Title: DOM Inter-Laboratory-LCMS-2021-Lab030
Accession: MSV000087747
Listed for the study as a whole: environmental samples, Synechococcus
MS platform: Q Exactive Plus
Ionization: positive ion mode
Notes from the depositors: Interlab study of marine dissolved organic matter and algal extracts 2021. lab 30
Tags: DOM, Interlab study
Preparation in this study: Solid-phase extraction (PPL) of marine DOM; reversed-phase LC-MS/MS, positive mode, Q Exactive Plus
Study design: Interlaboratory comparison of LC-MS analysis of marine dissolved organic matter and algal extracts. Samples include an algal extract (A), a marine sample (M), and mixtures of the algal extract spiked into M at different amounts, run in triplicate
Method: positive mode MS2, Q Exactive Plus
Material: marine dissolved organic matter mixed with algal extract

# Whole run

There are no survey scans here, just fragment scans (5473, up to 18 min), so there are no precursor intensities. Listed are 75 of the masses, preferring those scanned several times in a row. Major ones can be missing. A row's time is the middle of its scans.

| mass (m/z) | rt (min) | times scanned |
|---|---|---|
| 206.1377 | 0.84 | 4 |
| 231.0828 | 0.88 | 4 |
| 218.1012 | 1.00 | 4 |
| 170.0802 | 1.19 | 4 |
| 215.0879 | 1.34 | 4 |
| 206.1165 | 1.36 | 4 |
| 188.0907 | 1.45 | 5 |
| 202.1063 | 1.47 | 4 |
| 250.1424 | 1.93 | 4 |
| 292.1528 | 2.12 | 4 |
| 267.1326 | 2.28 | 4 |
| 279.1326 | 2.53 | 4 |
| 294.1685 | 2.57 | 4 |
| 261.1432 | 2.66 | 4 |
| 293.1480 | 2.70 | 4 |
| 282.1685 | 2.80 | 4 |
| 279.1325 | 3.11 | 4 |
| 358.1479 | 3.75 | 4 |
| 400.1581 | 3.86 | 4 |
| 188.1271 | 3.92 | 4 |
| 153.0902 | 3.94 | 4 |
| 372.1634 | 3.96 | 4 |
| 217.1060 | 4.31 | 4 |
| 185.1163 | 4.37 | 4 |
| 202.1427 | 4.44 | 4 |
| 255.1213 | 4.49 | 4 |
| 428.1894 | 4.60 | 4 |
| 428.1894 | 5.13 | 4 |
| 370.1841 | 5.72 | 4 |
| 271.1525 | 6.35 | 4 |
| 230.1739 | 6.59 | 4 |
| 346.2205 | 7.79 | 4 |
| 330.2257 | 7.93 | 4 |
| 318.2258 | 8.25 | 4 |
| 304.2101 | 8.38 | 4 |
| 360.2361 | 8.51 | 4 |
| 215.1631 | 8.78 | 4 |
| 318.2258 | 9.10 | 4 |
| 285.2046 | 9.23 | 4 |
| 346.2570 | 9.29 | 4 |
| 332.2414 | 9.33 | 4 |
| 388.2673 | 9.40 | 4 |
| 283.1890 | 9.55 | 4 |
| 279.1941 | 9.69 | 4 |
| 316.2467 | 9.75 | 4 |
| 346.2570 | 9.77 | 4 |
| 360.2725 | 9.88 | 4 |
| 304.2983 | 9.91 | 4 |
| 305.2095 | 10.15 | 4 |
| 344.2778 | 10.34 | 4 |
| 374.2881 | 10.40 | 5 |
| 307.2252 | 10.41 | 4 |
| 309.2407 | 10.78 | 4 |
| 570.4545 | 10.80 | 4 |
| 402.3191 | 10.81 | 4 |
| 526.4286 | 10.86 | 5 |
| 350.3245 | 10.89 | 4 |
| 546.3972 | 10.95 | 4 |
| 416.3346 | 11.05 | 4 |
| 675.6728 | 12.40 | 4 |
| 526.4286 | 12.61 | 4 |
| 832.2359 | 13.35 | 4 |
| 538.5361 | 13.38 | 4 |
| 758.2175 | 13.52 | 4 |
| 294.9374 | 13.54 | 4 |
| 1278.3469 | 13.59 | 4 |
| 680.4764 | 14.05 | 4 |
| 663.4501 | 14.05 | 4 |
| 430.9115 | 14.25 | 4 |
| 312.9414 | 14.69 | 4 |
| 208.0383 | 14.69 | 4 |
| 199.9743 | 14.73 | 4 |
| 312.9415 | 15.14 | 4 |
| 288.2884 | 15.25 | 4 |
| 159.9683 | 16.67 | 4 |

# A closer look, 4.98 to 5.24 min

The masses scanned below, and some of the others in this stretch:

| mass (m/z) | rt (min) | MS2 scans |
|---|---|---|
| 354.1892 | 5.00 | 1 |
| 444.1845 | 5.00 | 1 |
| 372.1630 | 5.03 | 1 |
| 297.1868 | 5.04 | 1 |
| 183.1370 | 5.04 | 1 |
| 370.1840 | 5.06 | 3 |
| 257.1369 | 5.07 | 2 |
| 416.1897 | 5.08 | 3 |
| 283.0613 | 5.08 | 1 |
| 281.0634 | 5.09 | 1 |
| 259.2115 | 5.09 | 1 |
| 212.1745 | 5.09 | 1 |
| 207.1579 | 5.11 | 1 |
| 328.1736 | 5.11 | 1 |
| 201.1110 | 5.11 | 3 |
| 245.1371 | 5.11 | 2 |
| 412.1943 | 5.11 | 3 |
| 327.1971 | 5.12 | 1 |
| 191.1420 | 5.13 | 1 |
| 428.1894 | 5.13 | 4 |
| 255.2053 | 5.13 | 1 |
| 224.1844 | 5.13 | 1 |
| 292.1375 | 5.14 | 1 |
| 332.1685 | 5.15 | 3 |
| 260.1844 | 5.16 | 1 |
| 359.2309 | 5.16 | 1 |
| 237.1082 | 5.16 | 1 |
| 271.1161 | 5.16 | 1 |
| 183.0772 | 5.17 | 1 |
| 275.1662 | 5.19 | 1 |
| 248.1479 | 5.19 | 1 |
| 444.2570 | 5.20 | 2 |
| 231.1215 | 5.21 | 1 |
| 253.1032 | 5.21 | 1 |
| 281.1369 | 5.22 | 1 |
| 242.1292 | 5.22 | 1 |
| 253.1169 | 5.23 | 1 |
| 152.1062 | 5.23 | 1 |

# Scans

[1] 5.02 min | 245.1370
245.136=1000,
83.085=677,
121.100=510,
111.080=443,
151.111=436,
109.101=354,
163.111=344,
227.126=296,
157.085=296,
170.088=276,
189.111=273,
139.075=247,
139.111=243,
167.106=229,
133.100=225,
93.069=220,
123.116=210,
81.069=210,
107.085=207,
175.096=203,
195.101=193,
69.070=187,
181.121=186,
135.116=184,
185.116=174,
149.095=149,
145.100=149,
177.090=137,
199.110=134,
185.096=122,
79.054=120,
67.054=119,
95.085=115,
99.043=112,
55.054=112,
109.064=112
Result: Assigned ions: 121.100 C9H13+, 111.080 C7H11O+, 83.085 C6H11+. C12H21O5+; most likely C12H20O5 as [M+H]+. No structure assigned.

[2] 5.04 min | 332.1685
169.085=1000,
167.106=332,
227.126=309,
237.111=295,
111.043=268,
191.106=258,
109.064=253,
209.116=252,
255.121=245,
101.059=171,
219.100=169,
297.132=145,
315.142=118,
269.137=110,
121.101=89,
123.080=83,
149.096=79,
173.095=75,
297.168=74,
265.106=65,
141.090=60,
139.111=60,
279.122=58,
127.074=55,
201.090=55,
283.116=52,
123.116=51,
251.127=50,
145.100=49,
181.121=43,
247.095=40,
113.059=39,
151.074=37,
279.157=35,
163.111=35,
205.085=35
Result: Assigned ions: 169.085 C9H13O3+, 167.106 C10H15O2+. C15H26NO7+; most likely C15H22O7 as [M+NH4]+. No structure assigned.

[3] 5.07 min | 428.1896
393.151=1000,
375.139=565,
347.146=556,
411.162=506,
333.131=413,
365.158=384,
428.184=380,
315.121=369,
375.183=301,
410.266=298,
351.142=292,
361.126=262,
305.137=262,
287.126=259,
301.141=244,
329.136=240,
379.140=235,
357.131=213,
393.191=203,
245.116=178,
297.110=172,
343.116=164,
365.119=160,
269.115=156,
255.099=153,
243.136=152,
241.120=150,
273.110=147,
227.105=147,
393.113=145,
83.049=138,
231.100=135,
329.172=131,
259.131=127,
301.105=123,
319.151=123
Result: Losses from the precursor: NH3 to 411.162. C20H30NO9+; most likely C20H26O9 as [M+NH4]+. No structure assigned.

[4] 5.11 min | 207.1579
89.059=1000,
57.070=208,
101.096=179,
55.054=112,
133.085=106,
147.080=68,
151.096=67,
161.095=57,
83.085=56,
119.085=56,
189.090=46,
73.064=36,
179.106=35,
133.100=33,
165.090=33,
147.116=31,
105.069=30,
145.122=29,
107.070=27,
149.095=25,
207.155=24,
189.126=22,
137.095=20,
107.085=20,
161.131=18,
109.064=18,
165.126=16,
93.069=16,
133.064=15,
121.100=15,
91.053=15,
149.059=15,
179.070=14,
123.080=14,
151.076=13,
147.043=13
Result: Fragments: 89.059 C4H9O2+, 57.070 C4H9+. The ion is C10H23O4+. Likely class: Organooxygen compounds.

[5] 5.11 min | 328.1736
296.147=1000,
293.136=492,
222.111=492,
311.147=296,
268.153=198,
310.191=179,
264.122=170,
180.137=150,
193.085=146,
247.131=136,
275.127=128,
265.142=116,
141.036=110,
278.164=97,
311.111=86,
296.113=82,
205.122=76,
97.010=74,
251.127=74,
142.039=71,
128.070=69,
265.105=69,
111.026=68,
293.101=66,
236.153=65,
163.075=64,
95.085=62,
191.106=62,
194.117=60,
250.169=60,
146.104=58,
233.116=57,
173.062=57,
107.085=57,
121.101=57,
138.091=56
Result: The ion is C16H26NO6+.

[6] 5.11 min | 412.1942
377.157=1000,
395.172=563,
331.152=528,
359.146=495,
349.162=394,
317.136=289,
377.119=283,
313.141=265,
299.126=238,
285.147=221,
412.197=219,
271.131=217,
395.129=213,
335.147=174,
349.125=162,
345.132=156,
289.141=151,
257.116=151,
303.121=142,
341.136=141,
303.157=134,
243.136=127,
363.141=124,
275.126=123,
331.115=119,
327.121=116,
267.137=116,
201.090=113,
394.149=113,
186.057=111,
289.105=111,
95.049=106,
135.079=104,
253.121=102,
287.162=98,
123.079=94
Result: Assigned ions: 377.157 C20H25O7+, 359.146 C20H23O6+, 331.152 C19H23O5+. C20H30NO8+; most likely C20H26O8 as [M+NH4]+. No structure assigned.

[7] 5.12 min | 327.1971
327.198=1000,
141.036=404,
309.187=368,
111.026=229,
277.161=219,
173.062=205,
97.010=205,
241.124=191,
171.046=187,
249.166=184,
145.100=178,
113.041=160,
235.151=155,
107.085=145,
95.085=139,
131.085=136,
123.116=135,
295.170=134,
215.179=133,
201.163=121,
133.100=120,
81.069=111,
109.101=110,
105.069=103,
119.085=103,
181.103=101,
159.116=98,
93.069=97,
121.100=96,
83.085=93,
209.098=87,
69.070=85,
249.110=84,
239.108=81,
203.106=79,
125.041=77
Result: The ion is C18H31O3S+.

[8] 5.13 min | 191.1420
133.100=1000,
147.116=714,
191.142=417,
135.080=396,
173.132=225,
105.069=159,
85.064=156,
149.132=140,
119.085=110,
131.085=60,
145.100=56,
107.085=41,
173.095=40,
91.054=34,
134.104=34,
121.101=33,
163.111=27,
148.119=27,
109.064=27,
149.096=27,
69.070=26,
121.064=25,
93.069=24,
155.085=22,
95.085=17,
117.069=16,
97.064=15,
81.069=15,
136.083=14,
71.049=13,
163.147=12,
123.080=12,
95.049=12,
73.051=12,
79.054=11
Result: Fragments: 173.132 C13H17+, 147.116 C11H15+, 135.080 C9H11O+, 133.100 C10H13+, 105.069 C8H9+, 85.064 C5H9O+. The ion is C13H19O+.

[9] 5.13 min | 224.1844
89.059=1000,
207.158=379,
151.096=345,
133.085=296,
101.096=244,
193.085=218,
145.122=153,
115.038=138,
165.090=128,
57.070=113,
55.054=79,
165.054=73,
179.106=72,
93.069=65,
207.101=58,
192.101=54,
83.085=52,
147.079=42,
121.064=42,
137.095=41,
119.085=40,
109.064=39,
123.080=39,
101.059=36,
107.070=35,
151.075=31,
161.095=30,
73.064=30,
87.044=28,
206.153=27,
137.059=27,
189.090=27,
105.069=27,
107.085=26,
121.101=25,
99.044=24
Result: Best structure, with high confidence: Triethylene glycol monobutyl ether, CCCCOCCOCCOCCO (C10H22O4, [M+NH4]+). Likely class: Organooxygen compounds.
Possible structures for C10H22O4 [M+NH4]+ (probability):
  Triethylene glycol monobutyl ether, CCCCOCCOCCOCCO, p=90%
  not listed, p=10%

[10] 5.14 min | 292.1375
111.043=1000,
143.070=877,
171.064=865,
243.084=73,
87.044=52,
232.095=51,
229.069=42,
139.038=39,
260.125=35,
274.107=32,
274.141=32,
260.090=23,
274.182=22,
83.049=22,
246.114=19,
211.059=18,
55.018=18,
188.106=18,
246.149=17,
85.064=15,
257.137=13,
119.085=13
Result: C12H22NO7+; most likely C12H18O7 as [M+NH4]+. No structure assigned.

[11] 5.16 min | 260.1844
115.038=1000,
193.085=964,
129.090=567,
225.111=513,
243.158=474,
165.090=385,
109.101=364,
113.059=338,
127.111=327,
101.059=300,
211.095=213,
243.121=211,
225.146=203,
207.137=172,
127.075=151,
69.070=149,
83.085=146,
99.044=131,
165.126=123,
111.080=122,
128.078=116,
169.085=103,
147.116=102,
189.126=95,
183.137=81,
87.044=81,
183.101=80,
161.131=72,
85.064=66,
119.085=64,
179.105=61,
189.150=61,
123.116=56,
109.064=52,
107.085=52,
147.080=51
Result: Peaks explained: 129.090 C7H13O2+, 115.038 C5H7O3+. C13H26NO4+; most likely C13H22O4 as [M+NH4]+. No structure assigned.

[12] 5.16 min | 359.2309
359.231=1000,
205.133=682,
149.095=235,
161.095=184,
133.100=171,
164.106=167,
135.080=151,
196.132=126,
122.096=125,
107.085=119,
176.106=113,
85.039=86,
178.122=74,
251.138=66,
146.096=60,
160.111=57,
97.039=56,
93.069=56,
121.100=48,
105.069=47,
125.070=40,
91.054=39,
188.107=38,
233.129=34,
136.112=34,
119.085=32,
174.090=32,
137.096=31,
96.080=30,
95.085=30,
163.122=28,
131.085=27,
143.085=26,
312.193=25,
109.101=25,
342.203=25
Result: The ion is C21H31N2O3+.

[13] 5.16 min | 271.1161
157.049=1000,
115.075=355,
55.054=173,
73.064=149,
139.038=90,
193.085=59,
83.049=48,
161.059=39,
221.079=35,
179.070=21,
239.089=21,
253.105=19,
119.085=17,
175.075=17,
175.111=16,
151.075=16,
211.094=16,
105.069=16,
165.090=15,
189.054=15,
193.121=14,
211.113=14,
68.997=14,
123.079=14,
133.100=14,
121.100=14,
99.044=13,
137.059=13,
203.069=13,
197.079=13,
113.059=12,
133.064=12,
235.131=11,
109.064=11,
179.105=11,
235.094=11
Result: Fragments: 157.049 C7H9O4+, 115.075 C6H11O2+, 55.054 C4H7+. C13H19O6+; most likely C13H18O6 as [M+H]+. No structure assigned.

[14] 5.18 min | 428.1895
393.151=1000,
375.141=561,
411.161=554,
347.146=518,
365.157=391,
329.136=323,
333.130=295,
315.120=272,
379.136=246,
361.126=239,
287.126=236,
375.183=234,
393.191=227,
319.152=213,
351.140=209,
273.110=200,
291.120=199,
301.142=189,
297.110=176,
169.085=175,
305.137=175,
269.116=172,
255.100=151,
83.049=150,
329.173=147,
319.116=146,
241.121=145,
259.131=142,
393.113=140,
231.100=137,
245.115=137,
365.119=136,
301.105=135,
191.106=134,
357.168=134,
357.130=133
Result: C20H30NO9+; most likely C20H26O9 as [M+NH4]+. No structure assigned.

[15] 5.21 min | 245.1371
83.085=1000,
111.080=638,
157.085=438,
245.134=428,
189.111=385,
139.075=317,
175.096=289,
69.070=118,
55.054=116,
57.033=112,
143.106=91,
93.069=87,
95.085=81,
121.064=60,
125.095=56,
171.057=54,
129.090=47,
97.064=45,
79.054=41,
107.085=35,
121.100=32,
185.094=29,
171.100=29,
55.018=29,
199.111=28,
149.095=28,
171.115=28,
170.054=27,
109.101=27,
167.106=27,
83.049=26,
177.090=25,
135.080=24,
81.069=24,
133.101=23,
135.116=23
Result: Losses from the precursor: C6H10O5 to 83.085. Fragments: 157.085 C8H13O3+, 111.080 C7H11O+, 83.085 C6H11+. C12H21O5+; most likely C12H20O5 as [M+H]+. No structure assigned.

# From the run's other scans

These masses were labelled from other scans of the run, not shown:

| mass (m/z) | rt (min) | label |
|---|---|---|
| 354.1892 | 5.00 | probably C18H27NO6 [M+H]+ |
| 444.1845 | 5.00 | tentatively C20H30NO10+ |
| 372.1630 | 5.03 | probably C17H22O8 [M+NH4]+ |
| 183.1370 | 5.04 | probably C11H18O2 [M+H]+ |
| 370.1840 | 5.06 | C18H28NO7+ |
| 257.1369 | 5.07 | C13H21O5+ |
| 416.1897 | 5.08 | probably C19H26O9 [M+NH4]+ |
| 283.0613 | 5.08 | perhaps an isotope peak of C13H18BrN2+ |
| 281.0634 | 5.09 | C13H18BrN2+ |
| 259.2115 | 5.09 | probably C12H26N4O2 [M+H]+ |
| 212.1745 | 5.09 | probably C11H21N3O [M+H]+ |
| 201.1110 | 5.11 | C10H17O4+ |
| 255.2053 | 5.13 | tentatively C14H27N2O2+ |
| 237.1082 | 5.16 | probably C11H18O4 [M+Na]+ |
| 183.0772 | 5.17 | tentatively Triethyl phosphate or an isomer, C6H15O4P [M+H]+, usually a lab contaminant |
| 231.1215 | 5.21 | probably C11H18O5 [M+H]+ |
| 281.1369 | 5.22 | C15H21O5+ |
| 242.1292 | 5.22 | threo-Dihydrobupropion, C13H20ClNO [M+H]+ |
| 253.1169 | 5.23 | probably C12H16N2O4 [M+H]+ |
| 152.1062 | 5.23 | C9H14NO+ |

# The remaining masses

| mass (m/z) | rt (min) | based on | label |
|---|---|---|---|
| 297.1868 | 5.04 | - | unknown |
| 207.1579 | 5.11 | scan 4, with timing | probably [M+H]+ of the molecule that gives 224.1844 (Triethylene glycol monobutyl ether), usually a lab contaminant |
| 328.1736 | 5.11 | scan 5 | C16H26NO6+ |
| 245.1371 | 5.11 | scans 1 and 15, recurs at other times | probably C12H20O5 [M+H]+ (perhaps background, or a peak's tail) |
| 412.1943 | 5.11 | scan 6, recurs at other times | probably C20H26O8 [M+NH4]+ (perhaps background, or a peak's tail) |
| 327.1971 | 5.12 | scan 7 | C18H31O3S+ |
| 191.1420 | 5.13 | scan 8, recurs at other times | C13H19O+ (perhaps background, or a peak's tail) |
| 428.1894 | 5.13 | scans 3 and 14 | probably C20H26O9 [M+NH4]+ |
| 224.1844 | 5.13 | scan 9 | Triethylene glycol monobutyl ether, C10H22O4 [M+NH4]+, usually a lab contaminant |
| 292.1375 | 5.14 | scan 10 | probably C12H18O7 [M+NH4]+ |
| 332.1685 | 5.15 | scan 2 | probably C15H22O7 [M+NH4]+ |
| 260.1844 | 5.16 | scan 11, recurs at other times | probably C13H22O4 [M+NH4]+ (perhaps background, or a peak's tail) |
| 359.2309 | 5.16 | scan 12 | C21H31N2O3+ |
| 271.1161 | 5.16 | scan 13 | probably C13H18O6 [M+H]+ |
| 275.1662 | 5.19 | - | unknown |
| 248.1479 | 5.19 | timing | probably [M+NH4]+ of the molecule that gives 231.1215 (C11H18O5) |
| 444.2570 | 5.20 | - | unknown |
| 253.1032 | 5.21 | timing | probably [M+Na]+ of the molecule that gives 231.1215 (C11H18O5) |

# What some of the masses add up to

- At 5.13 min, 2 masses probably come from one molecule, Triethylene glycol monobutyl ether (C10H22O4), usually a lab contaminant: 224.1844 [M+NH4]+ and 207.1579 [M+H]+.
- At 5.21 min, 3 masses probably come from one molecule, C11H18O5: 231.1215 [M+H]+, 253.1032 [M+Na]+ and 248.1479 [M+NH4]+.